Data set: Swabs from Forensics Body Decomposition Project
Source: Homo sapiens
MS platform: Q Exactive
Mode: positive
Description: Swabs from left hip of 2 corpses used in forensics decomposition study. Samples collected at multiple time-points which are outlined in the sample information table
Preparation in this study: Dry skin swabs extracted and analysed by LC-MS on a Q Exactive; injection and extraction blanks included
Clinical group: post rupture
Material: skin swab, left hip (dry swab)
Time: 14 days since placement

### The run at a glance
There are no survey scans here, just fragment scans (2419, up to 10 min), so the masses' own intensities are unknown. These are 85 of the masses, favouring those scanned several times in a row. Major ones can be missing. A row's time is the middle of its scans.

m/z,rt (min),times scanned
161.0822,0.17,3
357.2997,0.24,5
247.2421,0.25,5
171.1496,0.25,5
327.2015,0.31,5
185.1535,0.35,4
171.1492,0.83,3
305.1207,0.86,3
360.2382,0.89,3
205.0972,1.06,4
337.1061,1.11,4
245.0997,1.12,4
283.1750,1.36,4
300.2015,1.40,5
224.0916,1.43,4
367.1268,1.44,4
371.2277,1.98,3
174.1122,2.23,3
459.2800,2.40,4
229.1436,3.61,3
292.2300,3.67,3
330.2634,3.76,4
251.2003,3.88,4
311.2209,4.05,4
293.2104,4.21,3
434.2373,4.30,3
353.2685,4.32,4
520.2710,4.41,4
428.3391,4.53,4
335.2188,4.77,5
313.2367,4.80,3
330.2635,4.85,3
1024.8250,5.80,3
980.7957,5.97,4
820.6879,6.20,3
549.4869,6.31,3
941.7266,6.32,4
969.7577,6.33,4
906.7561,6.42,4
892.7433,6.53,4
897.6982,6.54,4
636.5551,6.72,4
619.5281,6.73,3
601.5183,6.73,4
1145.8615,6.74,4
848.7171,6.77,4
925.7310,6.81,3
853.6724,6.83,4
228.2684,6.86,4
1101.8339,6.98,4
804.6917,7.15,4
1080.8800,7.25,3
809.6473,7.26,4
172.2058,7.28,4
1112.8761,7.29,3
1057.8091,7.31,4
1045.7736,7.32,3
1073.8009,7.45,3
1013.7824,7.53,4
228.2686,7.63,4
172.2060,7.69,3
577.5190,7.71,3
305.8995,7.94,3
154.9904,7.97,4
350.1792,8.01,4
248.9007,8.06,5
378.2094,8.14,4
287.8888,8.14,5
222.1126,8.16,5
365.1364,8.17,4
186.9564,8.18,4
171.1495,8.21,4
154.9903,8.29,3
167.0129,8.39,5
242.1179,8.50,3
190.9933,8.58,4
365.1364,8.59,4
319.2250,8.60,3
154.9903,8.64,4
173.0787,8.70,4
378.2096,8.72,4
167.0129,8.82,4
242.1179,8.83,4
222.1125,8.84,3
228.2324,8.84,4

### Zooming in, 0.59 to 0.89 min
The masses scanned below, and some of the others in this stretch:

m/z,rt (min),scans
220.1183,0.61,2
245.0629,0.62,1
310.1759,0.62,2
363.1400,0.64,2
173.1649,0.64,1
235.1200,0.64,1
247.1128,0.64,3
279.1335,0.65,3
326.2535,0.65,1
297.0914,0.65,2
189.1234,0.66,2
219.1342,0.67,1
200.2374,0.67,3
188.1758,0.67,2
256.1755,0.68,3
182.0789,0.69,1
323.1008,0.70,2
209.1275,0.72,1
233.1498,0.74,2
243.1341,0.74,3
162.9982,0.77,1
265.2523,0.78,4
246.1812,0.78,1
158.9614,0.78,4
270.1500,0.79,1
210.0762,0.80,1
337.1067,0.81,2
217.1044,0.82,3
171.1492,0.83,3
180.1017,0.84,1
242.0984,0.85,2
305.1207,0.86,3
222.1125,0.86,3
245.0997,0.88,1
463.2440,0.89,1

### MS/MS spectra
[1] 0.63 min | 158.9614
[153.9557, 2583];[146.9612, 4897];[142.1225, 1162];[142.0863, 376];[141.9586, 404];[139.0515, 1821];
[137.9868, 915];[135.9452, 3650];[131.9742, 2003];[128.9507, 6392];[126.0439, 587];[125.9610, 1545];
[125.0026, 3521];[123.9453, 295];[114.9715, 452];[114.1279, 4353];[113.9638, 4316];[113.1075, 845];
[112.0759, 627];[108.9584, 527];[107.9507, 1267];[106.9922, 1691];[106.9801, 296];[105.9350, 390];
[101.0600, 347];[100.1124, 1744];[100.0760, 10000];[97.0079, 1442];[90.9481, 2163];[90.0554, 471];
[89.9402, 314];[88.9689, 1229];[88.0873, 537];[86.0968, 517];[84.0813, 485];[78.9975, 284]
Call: Reads as salt cluster ion.

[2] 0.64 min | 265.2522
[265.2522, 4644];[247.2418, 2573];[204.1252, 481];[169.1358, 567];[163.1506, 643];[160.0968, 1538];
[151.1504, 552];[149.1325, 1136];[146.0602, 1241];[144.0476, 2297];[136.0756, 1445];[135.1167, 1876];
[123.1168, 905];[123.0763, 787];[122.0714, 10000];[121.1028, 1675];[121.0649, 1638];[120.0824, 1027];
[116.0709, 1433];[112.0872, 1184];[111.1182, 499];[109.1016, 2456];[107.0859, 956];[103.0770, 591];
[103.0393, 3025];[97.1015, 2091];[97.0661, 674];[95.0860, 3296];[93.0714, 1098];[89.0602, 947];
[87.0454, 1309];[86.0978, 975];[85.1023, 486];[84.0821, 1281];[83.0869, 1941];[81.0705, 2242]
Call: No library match. No formula scored well. Mass differences fit H2O to 247.2418. Small ions: 149.1325 C11H17+, 135.1167 C10H15+, 123.1168 C9H15+, 109.1016 C8H13+, 107.0859 C8H11+, 97.1015 C7H13+, 95.0860 C7H11+, 81.0705 C6H9+.

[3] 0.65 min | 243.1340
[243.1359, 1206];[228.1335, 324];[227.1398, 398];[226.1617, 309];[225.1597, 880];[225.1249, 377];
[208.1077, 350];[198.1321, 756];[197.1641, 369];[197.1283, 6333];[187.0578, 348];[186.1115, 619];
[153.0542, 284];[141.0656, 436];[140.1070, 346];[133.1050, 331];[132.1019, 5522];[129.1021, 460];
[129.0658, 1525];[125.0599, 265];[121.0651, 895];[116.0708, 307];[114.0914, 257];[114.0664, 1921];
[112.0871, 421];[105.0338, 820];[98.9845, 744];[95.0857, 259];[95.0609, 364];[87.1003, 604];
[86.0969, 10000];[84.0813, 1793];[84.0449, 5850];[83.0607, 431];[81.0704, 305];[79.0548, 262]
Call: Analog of Pyroglutamylvaline (CC(C)C(NC(=O)C1CCC(=O)N1)C(=O)O); mass difference +14.0157, +CH2. (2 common, 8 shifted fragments) Ion C11H19N2O4+, neutral C11H18N2O4. The formula is firmer than the structure.
Fragment ions: 84.0449: C4H6NO+ (loss of C7H13NO3); 84.0813: C5H10N+ (loss of C6H9NO4); 86.0969: C5H12N+ (loss of C6H7NO4); 114.0914: C6H12NO+ (loss of C5H7NO3); 129.0658: C5H9N2O2+ (loss of C6H10O2); 132.1019: C6H14NO2+ (loss of C5H5NO2); 197.1283: C10H17N2O2+ (loss of CH2O2); 225.1249: C11H17N2O3+ (loss of H2O); 243.1359: C11H19N2O4+ (precursor)

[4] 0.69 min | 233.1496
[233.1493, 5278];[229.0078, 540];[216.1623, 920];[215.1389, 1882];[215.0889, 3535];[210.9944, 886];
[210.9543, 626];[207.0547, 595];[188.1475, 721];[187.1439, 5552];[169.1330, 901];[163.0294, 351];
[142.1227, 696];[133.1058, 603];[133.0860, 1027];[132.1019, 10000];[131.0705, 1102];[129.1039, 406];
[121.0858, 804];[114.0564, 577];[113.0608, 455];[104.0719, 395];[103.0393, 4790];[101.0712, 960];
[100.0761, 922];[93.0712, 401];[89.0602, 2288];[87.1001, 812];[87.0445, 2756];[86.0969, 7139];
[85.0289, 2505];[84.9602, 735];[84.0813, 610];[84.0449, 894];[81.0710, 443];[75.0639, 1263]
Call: Likely formula C10H20N2O4 ([M+H]+, ion C10H21N2O4+). Class: Carboxylic acids and derivatives.
Chance of each structure for C10H20N2O4 [M+H]+: Threonylleucine, CC(C)CC(NC(=O)C(N)C(C)O)C(=O)O, p=0.07; Thr-Ile, CCC(C)C(NC(=O)C(N)C(C)O)C(=O)O, p=0.04; not listed, p=0.89
Fragment ions: 81.0710: C6H9+ (loss of C4H12N2O4); 84.0449: C4H6NO+ (loss of C6H15NO3); 84.0813: C5H10N+ (loss of C5H11NO4); 85.0289: C4H5O2+ (loss of C6H16N2O2); 86.0969: C5H12N+ (loss of C5H9NO4); 87.0445: C4H7O2+ (loss of C6H14N2O2); 89.0602: C4H9O2+ (loss of C6H12N2O2); 100.0761: C5H10NO+ (loss of C5H11NO3); 101.0712: C4H9N2O+ (loss of C6H12O3); 103.0393: C4H7O3+ (loss of C6H14N2O); 113.0608: C6H9O2+ (loss of C4H12N2O2); 131.0705: C6H11O3+ (loss of C4H10N2O); 132.1019: C6H14NO2+ (loss of C4H7NO2); 142.1227: C8H16NO+ (loss of C2H5NO3); 169.1330: C9H17N2O+ (loss of CH2O2 + H2O); 187.1439: C9H19N2O2+ (loss of CH2O2); 215.1389: C10H19N2O3+ (loss of H2O); 233.1493: C10H21N2O4+ (precursor)

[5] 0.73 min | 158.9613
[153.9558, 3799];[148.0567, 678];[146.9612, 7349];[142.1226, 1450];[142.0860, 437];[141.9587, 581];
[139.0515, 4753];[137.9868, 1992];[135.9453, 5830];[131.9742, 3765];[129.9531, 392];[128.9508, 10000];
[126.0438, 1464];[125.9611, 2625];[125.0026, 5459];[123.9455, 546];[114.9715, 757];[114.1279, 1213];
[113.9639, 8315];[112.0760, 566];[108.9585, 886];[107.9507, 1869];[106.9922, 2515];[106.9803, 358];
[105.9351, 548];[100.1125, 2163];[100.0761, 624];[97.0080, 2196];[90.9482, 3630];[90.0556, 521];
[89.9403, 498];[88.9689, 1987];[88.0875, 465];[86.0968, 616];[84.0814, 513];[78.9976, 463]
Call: Reads as salt cluster ion.

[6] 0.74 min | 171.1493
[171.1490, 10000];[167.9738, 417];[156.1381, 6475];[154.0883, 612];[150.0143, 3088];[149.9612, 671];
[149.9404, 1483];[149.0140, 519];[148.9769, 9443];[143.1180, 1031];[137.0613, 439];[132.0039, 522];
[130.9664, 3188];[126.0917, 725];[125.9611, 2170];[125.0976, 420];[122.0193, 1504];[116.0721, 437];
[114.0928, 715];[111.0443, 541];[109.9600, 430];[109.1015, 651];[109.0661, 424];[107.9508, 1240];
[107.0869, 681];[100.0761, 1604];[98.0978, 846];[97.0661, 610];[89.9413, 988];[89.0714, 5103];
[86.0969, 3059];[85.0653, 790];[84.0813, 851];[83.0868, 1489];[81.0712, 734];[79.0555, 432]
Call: Tentative composition C9H19N2O+.

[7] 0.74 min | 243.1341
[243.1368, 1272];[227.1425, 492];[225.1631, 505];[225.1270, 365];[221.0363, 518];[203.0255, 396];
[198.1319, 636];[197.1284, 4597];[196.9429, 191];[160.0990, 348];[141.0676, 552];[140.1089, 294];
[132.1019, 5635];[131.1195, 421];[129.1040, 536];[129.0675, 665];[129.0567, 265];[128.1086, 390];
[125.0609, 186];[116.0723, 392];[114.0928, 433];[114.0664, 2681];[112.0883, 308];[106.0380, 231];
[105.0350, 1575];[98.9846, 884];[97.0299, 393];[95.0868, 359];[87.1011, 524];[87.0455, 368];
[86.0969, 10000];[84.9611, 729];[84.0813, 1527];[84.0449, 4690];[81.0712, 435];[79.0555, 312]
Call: Likely formula C11H18N2O4 ([M+H]+, ion C11H19N2O4+). Class: Carboxylic acids and derivatives. This scan alone may not settle the call.
Chance of each structure for C11H18N2O4 [M+H]+: Pyroglutamylleucine, CC(C)CC(NC(=O)C1CCC(=O)N1)C(=O)O, p=0.17; PyroglutamylIsoleucine, CCC(C)C(NC(=O)C1CCC(=O)N1)C(=O)O, p=0.08; 2-[(5-oxopyrrolidine-2-carbonyl)amino]hexanoic acid, CCCCC(NC(=O)C1CCC(=O)N1)C(=O)O, p=0.03; not listed, p=0.72
Fragment ions: 84.0449: C4H6NO+ (loss of C7H13NO3); 84.0813: C5H10N+ (loss of C6H9NO4); 86.0969: C5H12N+ (loss of C6H7NO4); 132.1019: C6H14NO2+ (loss of C5H5NO2); 197.1284: C10H17N2O2+ (loss of CH2O2); 243.1368: C11H19N2O4+ (precursor)

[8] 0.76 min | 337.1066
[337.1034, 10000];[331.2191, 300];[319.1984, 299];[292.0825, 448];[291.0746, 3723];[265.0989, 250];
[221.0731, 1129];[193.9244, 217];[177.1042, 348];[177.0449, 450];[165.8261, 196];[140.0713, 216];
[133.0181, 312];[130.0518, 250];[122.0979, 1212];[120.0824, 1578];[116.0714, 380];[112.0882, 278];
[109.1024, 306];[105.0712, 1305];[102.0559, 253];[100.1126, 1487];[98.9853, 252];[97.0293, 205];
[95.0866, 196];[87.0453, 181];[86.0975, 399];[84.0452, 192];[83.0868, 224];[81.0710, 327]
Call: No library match. No formula scored well. Small ions: 140.0713 C7H10NO2+, 116.0714 C5H10NO2+, 102.0559 C4H8NO2+, 100.1126 C6H14N+, 97.0293 C5H5O2+, 84.0452 C4H6NO+.

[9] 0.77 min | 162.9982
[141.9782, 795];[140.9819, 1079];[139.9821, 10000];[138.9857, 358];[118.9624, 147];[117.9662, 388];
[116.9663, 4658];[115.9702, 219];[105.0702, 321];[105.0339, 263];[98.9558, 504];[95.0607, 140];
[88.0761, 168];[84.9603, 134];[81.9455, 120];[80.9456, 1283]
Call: Reads as inorganic or metal-containing ion.

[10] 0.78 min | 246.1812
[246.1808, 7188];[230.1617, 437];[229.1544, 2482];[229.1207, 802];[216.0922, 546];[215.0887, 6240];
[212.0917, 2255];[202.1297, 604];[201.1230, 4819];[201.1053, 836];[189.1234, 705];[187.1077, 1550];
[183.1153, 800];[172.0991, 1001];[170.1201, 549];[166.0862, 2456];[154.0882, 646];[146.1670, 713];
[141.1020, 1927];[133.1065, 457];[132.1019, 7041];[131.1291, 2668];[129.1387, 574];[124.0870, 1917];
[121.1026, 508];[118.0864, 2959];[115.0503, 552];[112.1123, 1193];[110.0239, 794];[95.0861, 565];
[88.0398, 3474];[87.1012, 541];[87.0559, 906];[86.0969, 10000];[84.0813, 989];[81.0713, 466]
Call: Tentative composition C11H24N3O3+. Class: Carboxylic acids and derivatives.
Fragment ions: 84.0813: C5H10N+ (loss of C6H14N2O3); 86.0969: C5H12N+ (loss of C6H12N2O3); 87.0559: C3H7N2O+ (loss of C8H17NO2); 88.0398: C3H6NO2+ (loss of C8H18N2O); 95.0861: C7H11+ (loss of C4H13N3O3); 110.0239: C5H4NO2+; 112.1123: C7H14N+ (loss of C4H10N2O3); 115.0503: C4H7N2O2+ (loss of C7H17NO); 118.0864: C5H12NO2+ (loss of C6H12N2O); 124.0870: C6H10N3+; 129.1387: C7H17N2+ (loss of C4H7NO3); 132.1019: C6H14NO2+ (loss of C5H10N2O); 141.1020: C7H13N2O+ (loss of C4H11NO2); 187.1077: C8H15N2O3+ (loss of C3H9N); 189.1234: C8H17N2O3+ (loss of C3H7N); 201.1230: C9H17N2O3+ (loss of C2H7N); 229.1544: C11H21N2O3+ (loss of NH3); 246.1808: C11H24N3O3+ (precursor)

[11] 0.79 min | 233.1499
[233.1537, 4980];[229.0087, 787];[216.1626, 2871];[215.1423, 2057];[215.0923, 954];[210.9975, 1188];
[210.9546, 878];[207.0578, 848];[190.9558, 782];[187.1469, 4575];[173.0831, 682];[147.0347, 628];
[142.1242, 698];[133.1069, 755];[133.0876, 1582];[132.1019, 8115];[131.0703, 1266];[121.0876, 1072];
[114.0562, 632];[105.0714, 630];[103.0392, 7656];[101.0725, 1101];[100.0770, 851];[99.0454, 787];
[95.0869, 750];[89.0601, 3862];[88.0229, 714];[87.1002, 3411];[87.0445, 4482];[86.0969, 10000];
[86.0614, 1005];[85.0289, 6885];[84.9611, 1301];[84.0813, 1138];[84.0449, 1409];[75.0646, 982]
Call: Likely formula C10H20N2O4 ([M+H]+, ion C10H21N2O4+). Class: Carboxylic acids and derivatives.
Fragment ions: 84.0449: C4H6NO+ (loss of C6H15NO3); 84.0813: C5H10N+ (loss of C5H11NO4); 85.0289: C4H5O2+ (loss of C6H16N2O2); 86.0969: C5H12N+ (loss of C5H9NO4); 87.0445: C4H7O2+ (loss of C6H14N2O2); 89.0601: C4H9O2+ (loss of C6H12N2O2); 103.0392: C4H7O3+ (loss of C6H14N2O); 131.0703: C6H11O3+ (loss of C4H10N2O); 132.1019: C6H14NO2+ (loss of C4H7NO2)

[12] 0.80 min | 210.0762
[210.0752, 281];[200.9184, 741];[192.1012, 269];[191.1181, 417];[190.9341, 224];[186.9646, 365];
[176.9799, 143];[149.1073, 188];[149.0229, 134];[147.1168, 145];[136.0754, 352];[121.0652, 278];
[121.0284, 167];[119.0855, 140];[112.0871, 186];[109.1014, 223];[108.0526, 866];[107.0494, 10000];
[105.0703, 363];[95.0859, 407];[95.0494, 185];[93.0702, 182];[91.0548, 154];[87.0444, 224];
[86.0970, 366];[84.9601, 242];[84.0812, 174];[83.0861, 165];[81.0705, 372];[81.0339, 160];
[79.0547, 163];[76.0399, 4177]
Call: Likely 4-Hydroxyphenylacetylglycine, O=C(O)CNC(=O)Cc1ccc(O)cc1 (C10H11NO4, [M+H]+). Class: Carboxylic acids and derivatives.
Chance of each structure for C10H11NO4 [M+H]+: 4-Hydroxyphenylacetylglycine, O=C(O)CNC(=O)Cc1ccc(O)cc1, p=0.80; not listed, p=0.20
Fragment ions: 76.0399: C2H6NO2+ (loss of C8H6O2); 95.0859: C7H11+ (loss of C3HNO4); 107.0494: C7H7O+ hydroxybenzyl; 210.0752: C10H12NO4+ (precursor)

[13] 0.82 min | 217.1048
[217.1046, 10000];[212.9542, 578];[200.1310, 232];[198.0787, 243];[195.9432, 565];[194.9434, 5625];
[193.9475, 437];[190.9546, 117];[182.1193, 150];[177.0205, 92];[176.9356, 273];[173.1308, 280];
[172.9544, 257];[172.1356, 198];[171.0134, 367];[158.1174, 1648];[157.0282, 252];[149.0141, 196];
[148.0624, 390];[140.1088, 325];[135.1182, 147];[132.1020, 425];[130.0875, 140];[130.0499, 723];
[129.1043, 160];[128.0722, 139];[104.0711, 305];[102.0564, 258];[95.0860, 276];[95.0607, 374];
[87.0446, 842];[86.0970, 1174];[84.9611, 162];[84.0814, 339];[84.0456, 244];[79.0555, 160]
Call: Reads as inorganic or metal-containing ion. This scan alone may not settle the call.

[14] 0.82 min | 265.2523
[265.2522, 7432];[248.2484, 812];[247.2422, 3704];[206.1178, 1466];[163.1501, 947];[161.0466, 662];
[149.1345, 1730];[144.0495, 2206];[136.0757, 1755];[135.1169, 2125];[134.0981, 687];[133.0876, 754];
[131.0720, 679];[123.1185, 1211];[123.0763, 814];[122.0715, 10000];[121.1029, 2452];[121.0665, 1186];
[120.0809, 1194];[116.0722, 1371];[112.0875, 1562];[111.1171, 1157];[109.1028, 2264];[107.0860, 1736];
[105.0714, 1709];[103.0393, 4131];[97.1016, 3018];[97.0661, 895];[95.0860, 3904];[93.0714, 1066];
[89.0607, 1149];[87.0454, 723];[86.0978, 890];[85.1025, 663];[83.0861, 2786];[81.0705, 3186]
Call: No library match. No formula scored well. Mass differences fit H2O to 247.2422. Small ions: 135.1169 C10H15+, 111.1171 C8H15+, 107.0860 C8H11+, 97.1016 C7H13+, 95.0860 C7H11+, 83.0861 C6H11+, 81.0705 C6H9+.

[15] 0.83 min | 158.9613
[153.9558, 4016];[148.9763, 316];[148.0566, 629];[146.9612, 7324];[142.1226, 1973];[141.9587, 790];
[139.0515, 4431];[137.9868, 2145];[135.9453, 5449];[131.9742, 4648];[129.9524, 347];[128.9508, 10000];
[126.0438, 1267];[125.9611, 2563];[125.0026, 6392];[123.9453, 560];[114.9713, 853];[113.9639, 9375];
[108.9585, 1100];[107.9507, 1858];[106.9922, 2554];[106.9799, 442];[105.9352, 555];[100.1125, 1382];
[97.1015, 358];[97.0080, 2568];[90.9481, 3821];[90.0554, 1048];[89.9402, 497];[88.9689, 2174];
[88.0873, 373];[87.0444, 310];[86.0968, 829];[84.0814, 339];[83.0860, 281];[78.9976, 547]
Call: Reads as salt cluster ion.

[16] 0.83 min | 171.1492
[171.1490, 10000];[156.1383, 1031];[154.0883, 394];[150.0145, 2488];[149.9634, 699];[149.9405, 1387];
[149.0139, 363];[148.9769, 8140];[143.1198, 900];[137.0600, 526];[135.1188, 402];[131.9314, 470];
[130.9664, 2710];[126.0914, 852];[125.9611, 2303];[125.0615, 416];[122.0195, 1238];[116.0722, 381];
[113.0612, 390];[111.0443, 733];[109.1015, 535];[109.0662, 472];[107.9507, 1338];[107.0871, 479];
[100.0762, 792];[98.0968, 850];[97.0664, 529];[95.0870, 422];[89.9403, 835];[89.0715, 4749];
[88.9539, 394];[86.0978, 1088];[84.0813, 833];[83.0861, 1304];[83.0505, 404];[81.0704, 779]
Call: Tentative composition C9H19N2O+.

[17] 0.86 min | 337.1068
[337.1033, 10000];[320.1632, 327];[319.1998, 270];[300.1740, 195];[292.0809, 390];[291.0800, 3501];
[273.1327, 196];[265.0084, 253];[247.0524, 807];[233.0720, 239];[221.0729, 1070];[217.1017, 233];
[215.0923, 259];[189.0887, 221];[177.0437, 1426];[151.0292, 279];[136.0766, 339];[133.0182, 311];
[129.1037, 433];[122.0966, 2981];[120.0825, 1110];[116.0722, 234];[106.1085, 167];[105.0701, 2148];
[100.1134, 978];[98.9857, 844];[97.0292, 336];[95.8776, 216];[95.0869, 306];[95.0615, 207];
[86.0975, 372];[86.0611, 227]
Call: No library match. No formula scored well. Small ions: 136.0766 C8H10NO+, 122.0966 C8H12N+, 105.0701 C8H9+, 97.0292 C5H5O2+.

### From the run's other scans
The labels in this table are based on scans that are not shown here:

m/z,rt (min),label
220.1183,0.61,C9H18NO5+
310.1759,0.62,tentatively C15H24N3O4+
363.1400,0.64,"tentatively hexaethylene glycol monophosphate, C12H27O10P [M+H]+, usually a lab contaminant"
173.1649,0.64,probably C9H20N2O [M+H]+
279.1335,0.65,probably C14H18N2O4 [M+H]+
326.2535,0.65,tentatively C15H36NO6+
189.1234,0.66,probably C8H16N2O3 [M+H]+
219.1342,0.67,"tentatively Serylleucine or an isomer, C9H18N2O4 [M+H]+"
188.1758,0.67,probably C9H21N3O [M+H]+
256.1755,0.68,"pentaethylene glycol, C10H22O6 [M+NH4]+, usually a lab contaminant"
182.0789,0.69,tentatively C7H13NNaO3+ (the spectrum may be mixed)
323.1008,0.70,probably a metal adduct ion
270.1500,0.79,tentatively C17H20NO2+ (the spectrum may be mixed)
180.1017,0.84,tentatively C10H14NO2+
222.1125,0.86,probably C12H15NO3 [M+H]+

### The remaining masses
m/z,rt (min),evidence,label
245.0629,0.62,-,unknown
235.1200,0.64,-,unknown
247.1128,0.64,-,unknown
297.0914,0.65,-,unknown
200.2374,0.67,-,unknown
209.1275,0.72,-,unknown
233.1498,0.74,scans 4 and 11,probably C10H20N2O4 [M+H]+
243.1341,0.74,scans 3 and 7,probably C11H18N2O4 [M+H]+
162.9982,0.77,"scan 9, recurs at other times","probably an inorganic or metal-containing ion (perhaps background, or a peak's tail)"
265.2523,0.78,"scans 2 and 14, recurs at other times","unknown (perhaps background, or a peak's tail)"
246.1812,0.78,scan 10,tentatively C11H24N3O3+
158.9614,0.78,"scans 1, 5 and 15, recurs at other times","probably a salt cluster ion (perhaps background, or a peak's tail)"
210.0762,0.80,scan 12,"likely 4-Hydroxyphenylacetylglycine, C10H11NO4 [M+H]+"
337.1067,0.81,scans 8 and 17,unknown
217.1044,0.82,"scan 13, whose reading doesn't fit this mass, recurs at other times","unknown (perhaps background, or a peak's tail)"
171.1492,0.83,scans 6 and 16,tentatively C9H19N2O+
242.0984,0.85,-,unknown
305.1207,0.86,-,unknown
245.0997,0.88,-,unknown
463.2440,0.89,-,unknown